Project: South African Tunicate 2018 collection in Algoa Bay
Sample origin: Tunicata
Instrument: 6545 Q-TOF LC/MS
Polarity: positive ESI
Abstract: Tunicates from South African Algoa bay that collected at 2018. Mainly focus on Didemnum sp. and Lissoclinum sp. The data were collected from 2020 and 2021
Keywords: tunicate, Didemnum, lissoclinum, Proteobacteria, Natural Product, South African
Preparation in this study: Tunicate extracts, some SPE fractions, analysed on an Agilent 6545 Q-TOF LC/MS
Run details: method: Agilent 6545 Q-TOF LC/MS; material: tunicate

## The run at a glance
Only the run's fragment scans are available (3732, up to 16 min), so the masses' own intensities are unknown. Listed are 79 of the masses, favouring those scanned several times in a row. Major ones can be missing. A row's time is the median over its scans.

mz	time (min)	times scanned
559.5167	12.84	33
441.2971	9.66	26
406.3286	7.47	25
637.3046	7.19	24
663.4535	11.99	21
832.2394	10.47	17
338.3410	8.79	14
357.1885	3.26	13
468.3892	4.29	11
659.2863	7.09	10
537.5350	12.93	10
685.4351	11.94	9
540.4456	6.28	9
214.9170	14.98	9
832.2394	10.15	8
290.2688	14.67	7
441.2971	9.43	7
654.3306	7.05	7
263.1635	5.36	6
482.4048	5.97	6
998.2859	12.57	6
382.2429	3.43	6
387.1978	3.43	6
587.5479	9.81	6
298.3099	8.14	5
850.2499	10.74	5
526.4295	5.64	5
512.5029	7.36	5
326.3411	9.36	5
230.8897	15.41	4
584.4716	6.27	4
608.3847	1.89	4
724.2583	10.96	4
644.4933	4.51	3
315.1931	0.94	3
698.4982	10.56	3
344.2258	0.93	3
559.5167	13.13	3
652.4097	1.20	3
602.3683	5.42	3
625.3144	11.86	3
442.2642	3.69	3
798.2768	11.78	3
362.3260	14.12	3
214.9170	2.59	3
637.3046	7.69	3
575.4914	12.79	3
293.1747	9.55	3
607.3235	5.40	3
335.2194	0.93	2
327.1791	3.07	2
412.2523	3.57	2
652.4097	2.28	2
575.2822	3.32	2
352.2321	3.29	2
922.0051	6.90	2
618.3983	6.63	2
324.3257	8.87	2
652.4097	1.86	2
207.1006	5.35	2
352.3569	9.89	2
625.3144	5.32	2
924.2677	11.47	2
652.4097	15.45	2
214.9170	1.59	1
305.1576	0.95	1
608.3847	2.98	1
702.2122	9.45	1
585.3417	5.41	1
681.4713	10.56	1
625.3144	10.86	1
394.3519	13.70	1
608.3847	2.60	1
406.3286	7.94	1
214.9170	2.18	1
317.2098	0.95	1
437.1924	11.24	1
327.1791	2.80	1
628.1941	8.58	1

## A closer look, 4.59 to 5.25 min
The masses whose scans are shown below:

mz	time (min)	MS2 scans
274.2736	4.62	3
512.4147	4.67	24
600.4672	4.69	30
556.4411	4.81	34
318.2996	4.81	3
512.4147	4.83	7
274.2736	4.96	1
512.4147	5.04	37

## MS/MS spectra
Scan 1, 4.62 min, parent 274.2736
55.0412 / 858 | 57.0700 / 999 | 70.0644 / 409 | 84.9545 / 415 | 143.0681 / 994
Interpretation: Composition C16H36NO2+; not identified further. Confidence 0.95.
Assigned peaks:
57.0700 C4H9+
70.0644 C4H8N+

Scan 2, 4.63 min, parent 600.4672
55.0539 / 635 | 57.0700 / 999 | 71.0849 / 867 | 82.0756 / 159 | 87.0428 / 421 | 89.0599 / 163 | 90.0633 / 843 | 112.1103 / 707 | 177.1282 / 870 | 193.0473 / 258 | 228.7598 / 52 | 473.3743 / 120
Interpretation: [M+NH4]+ of C30H62O10: Polidocanol, CCCCCCCCCCCCOCCOCCOCCOCCOCCOCCOCCOCCOCCO, or an isomer much like it. Confidence 1.00.
Possible structures for C30H62O10 [M+NH4]+ (probability):
Polidocanol, CCCCCCCCCCCCOCCOCCOCCOCCOCCOCCOCCOCCOCCO 44%
CCCCCCCCCCCCC(O)COCCOCCOCCOCCOCCOCCOCCOCCO 5%
CCCCCCCCOCCOCCOCCOCCOCCOCCOCCOCCOCCOCCCC 3%
none of these 48%
Assigned peaks:
55.0539 C4H7+
57.0700 C4H9+
71.0849 C5H11+
89.0599 C4H9O2+
177.1282 C12H17O+

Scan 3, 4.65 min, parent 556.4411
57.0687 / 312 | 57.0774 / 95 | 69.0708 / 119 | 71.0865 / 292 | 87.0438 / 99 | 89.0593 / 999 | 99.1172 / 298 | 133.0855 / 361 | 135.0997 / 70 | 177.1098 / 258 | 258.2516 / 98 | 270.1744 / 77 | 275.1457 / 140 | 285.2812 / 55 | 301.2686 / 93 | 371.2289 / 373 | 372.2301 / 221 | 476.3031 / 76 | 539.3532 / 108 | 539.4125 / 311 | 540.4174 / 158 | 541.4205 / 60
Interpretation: Ion C28H62NO9+, likely [M+NH4]+ of C28H58O9; structure open. Confidence 1.00.
Possible structures for C28H58O9 [M+NH4]+ (probability):
Octaethylene glycol monododecyl ether, CCCCCCCCCCCCOCCOCCOCCOCCOCCOCCOCCOCCO 50%
CCCCCCOCCOCCOCCOCCOCCOCCOCCOCCOCCCCCC 4%
none of these 46%
Assigned peaks:
69.0708 C5H9+
71.0865 C5H11+
87.0438 C4H7O2+
89.0593 C4H9O2+
99.1172 C7H15+
133.0855 C6H13O3+
371.2289 C16H35O9+ (C12H27N lost)
539.4125 C28H59O9+ (NH3 lost)

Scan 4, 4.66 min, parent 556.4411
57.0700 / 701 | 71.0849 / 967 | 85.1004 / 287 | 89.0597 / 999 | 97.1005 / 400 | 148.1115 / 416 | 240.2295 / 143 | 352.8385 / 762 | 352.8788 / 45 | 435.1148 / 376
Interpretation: Composition C28H62NO9+; not identified further. Confidence 0.99.
Assigned peaks:
57.0700 C4H9+
71.0849 C5H11+
85.1004 C6H13+
89.0597 C4H9O2+
97.1005 C7H13+

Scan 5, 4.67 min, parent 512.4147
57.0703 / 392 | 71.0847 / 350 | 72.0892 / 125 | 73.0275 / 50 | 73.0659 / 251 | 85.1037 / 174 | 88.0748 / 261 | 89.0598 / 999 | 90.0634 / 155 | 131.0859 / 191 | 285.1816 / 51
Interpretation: Composition C26H58NO8+; not identified further. Confidence 0.97.
Assigned peaks:
57.0703 C4H9+
71.0847 C5H11+
73.0275 C3H5O2+
89.0598 C4H9O2+
131.0859 C10H11+

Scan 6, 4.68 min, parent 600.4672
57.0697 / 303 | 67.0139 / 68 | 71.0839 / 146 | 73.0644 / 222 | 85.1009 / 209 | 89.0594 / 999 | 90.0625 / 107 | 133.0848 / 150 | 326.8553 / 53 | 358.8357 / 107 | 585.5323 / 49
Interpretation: [M+NH4]+ of C30H62O10: Polidocanol, CCCCCCCCCCCCOCCOCCOCCOCCOCCOCCOCCOCCOCCO, or an isomer much like it. Confidence 0.90. Class: Organooxygen compounds.
Assigned peaks:
57.0697 C4H9+
73.0644 C4H9O+
85.1009 C6H13+
89.0594 C4H9O2+

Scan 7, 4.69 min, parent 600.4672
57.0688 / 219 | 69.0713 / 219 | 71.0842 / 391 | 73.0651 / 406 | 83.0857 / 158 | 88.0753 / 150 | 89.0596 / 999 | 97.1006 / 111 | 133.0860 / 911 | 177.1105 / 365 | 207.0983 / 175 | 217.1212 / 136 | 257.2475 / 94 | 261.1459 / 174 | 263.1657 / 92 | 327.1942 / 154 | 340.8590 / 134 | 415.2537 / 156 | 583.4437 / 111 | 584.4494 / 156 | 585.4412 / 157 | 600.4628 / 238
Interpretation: Composition C30H66NO10+; not identified further. Confidence 1.00.
Assigned peaks:
73.0651 C4H9O+
83.0857 C6H11+
89.0596 C4H9O2+
97.1006 C7H13+
133.0860 C6H13O3+
217.1212 C14H17O2+
257.2475 C16H33O2+
415.2537 C18H39O10+ (C12H27N lost)
583.4437 C30H63O10+ (NH3 lost)
600.4628 C30H66NO10+ precursor

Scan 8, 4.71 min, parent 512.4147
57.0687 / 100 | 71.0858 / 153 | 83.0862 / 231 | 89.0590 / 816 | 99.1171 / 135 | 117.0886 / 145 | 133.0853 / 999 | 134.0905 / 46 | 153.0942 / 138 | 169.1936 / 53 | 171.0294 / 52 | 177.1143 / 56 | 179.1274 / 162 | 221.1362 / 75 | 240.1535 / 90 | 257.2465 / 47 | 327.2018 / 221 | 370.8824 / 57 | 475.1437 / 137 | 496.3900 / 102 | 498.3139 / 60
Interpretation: Ion C26H58NO8+, likely [M+NH4]+ of C26H54O8; structure open. Confidence 0.81.
Possible structures for C26H54O8 [M+NH4]+ (probability):
Dodecylheptaglycol, CCCCCCCCCCCCOCCOCCOCCOCCOCCOCCOCCO 38%
none of these 62%
Assigned peaks:
71.0858 C5H11+
83.0862 C6H11+
89.0590 C4H9O2+
99.1171 C7H15+
133.0853 C6H13O3+
179.1274 C8H19O4+
257.2465 C16H33O2+
327.2018 C14H31O8+ (C12H27N lost)

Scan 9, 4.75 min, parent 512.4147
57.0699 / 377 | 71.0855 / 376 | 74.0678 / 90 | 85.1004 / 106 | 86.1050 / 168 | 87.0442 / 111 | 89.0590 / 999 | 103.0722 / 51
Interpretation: Ion C26H58NO8+, likely [M+NH4]+ of C26H54O8; structure open. Confidence 0.94. Class: Organooxygen compounds.
Possible structures for C26H54O8 [M+NH4]+ (probability):
Dodecylheptaglycol, CCCCCCCCCCCCOCCOCCOCCOCCOCCOCCOCCO 53%
none of these 47%
Assigned peaks:
57.0699 C4H9+
71.0855 C5H11+
85.1004 C6H13+
87.0442 C4H7O2+
89.0590 C4H9O2+

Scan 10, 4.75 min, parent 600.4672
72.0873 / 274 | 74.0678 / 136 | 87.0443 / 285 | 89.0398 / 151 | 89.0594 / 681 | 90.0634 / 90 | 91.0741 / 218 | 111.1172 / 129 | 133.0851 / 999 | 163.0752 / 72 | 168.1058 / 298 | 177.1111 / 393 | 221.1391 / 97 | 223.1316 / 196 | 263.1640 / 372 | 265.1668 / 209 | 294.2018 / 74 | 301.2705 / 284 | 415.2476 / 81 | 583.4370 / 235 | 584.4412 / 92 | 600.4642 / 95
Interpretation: Composition C30H66NO10+; not identified further. Confidence 1.00.
Assigned peaks:
87.0443 C4H7O2+
89.0594 C4H9O2+
111.1172 C8H15+
133.0851 C6H13O3+
163.0752 C10H11O2+
177.1111 C8H17O4+
221.1391 C10H21O5+
223.1316 C13H19O3+
263.1640 C16H23O3+
265.1668 C15H23NO3+•
600.4642 C30H66NO10+ precursor

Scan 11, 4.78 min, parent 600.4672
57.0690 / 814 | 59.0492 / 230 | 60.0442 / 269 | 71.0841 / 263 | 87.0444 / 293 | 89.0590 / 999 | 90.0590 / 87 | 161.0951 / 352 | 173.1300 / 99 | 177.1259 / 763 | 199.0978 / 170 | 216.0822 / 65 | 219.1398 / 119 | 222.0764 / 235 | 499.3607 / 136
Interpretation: Composition C30H66NO10+; not identified further. Confidence 0.91.
Assigned peaks:
57.0690 C4H9+
59.0492 C3H7O+
87.0444 C4H7O2+
89.0590 C4H9O2+
161.0951 C11H13O+

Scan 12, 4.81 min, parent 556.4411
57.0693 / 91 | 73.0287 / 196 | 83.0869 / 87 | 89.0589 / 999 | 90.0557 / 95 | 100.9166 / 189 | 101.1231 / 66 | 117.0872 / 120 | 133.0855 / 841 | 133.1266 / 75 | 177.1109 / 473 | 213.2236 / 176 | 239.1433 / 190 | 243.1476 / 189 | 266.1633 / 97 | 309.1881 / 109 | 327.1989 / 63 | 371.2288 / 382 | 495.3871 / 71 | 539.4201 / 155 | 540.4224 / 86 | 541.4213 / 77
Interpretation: Ion C28H62NO9+, likely [M+NH4]+ of C28H58O9; structure open. Confidence 1.00.
Possible structures for C28H58O9 [M+NH4]+ (probability):
Octaethylene glycol monododecyl ether, CCCCCCCCCCCCOCCOCCOCCOCCOCCOCCOCCOCCO 50%
none of these 50%
Assigned peaks:
57.0693 C4H9+
73.0287 C3H5O2+
89.0589 C4H9O2+
133.0855 C6H13O3+
239.1433 C17H19O+
371.2288 C16H35O9+ (C12H27N lost)
495.3871 C26H55O8+ (C2H7NO lost)

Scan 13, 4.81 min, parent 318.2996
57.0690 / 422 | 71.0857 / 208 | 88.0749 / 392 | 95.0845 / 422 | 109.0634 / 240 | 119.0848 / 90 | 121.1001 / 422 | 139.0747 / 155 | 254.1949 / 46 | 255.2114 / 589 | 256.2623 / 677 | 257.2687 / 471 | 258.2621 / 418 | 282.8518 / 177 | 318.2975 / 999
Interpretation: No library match. Formula: undetermined. Fragments with one fitting formula: 95.0845 C7H11+, 88.0749 C4H10NO+, 71.0857 C5H11+, 57.0690 C4H9+.

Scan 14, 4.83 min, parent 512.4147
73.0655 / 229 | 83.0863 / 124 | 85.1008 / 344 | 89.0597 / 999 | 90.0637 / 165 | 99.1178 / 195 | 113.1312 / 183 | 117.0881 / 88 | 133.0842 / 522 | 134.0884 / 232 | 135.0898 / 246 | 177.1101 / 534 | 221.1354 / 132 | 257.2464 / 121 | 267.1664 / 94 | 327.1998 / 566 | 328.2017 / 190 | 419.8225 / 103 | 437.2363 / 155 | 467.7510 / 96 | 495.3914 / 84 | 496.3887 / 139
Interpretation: Composition C26H58NO8+; not identified further. Confidence 0.96.
Assigned peaks:
73.0655 C4H9O+
83.0863 C6H11+
85.1008 C6H13+
89.0597 C4H9O2+
257.2464 C16H33O2+
327.1998 C14H31O8+ (C12H27N lost)
495.3914 C26H55O8+ (NH3 lost)

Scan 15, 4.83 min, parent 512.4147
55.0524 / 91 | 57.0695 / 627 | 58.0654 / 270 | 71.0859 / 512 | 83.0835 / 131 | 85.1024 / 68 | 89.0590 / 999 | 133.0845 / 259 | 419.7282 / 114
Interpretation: Composition C26H58NO8+; not identified further. Confidence 1.00.
Assigned peaks:
57.0695 C4H9+
71.0859 C5H11+
89.0590 C4H9O2+

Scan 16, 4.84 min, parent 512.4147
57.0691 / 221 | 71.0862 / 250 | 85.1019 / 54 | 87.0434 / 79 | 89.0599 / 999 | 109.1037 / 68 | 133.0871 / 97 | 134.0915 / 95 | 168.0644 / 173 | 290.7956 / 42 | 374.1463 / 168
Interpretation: Ion C26H58NO8+, likely [M+NH4]+ of C26H54O8; structure open. Confidence 0.93. Class: Organooxygen compounds.
Possible structures for C26H54O8 [M+NH4]+ (probability):
Dodecylheptaglycol, CCCCCCCCCCCCOCCOCCOCCOCCOCCOCCOCCO 53%
none of these 47%
Assigned peaks:
57.0691 C4H9+
71.0862 C5H11+
85.1019 C6H13+
87.0434 C4H7O2+
89.0599 C4H9O2+

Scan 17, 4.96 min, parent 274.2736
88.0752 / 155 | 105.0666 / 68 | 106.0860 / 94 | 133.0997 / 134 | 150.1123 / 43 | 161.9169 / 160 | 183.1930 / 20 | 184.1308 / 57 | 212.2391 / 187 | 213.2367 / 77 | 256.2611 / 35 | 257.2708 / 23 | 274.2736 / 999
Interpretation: Best ion formula, uncertain: C16H36NO2+.

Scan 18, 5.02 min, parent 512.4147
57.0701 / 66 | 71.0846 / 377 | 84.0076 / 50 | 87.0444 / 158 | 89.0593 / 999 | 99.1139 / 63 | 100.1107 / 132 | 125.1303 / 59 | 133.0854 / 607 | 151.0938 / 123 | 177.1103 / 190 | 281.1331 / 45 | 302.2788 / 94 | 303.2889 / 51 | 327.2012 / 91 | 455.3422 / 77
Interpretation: Composition C26H58NO8+; not identified further. Confidence 1.00.
Assigned peaks:
57.0701 C4H9+
71.0846 C5H11+
87.0444 C4H7O2+
89.0593 C4H9O2+
133.0854 C6H13O3+
303.2889 C18H39O3+
327.2012 C14H31O8+ (C12H27N lost)

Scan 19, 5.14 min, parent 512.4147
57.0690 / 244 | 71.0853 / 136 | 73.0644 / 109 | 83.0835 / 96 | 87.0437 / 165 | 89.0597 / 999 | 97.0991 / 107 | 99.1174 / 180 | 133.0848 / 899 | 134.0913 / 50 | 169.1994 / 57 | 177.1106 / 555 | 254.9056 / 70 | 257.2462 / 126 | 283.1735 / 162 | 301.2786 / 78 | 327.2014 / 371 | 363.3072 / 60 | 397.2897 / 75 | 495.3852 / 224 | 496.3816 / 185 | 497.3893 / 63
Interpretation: Ion C26H58NO8+, likely [M+NH4]+ of C26H54O8; structure open. Confidence 0.90.
Assigned peaks:
57.0690 C4H9+
71.0853 C5H11+
73.0644 C4H9O+
87.0437 C4H7O2+
89.0597 C4H9O2+
99.1174 C7H15+
257.2462 C16H33O2+
283.1735 C12H27O7+
327.2014 C14H31O8+ (C12H27N lost)
496.3816 C25H54NO8+ (CH4 lost)

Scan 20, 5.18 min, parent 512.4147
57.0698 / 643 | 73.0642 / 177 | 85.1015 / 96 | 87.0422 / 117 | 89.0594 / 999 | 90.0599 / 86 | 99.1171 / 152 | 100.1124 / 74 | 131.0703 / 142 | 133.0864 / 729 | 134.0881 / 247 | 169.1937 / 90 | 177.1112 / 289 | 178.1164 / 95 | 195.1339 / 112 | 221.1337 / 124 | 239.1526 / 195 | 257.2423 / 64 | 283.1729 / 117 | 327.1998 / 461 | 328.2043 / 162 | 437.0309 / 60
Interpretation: Composition C26H58NO8+; not identified further. Confidence 0.98.
Assigned peaks:
57.0698 C4H9+
73.0642 C4H9O+
85.1015 C6H13+
89.0594 C4H9O2+
99.1171 C7H15+
131.0703 C6H11O3+
133.0864 C6H13O3+
177.1112 C8H17O4+
239.1526 C13H21NO3+•
327.1998 C14H31O8+ (C12H27N lost)

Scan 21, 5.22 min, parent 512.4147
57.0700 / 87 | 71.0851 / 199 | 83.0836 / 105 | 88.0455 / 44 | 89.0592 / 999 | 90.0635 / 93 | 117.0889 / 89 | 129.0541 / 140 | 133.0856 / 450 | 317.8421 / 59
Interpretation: [M+NH4]+ of C26H54O8; probably Dodecylheptaglycol, CCCCCCCCCCCCOCCOCCOCCOCCOCCOCCOCCO or a near isomer. Confidence 0.71.
Assigned peaks:
57.0700 C4H9+
71.0851 C5H11+
89.0592 C4H9O2+
129.0541 C6H9O3+
133.0856 C6H13O3+

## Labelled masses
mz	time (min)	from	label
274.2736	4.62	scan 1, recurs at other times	C16H36NO2+ (perhaps background, or a peak's tail)
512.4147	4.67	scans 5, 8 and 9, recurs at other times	probably C26H54O8 [M+NH4]+ (perhaps background, or a peak's tail)
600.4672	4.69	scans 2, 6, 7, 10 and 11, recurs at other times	Polidocanol or an isomer, C30H62O10 [M+NH4]+, usually a lab contaminant (perhaps background, or a peak's tail)
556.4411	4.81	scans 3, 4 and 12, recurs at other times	probably C28H58O9 [M+NH4]+ (perhaps background, or a peak's tail)
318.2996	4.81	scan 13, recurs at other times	unlabelled (perhaps background, or a peak's tail)
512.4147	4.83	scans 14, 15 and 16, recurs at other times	probably C26H54O8 [M+NH4]+ (perhaps background, or a peak's tail)
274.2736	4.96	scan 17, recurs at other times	tentatively C16H36NO2+ (perhaps background, or a peak's tail)
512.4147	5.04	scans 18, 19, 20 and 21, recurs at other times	likely Dodecylheptaglycol or an isomer, C26H54O8 [M+NH4]+, usually a lab contaminant (perhaps background, or a peak's tail)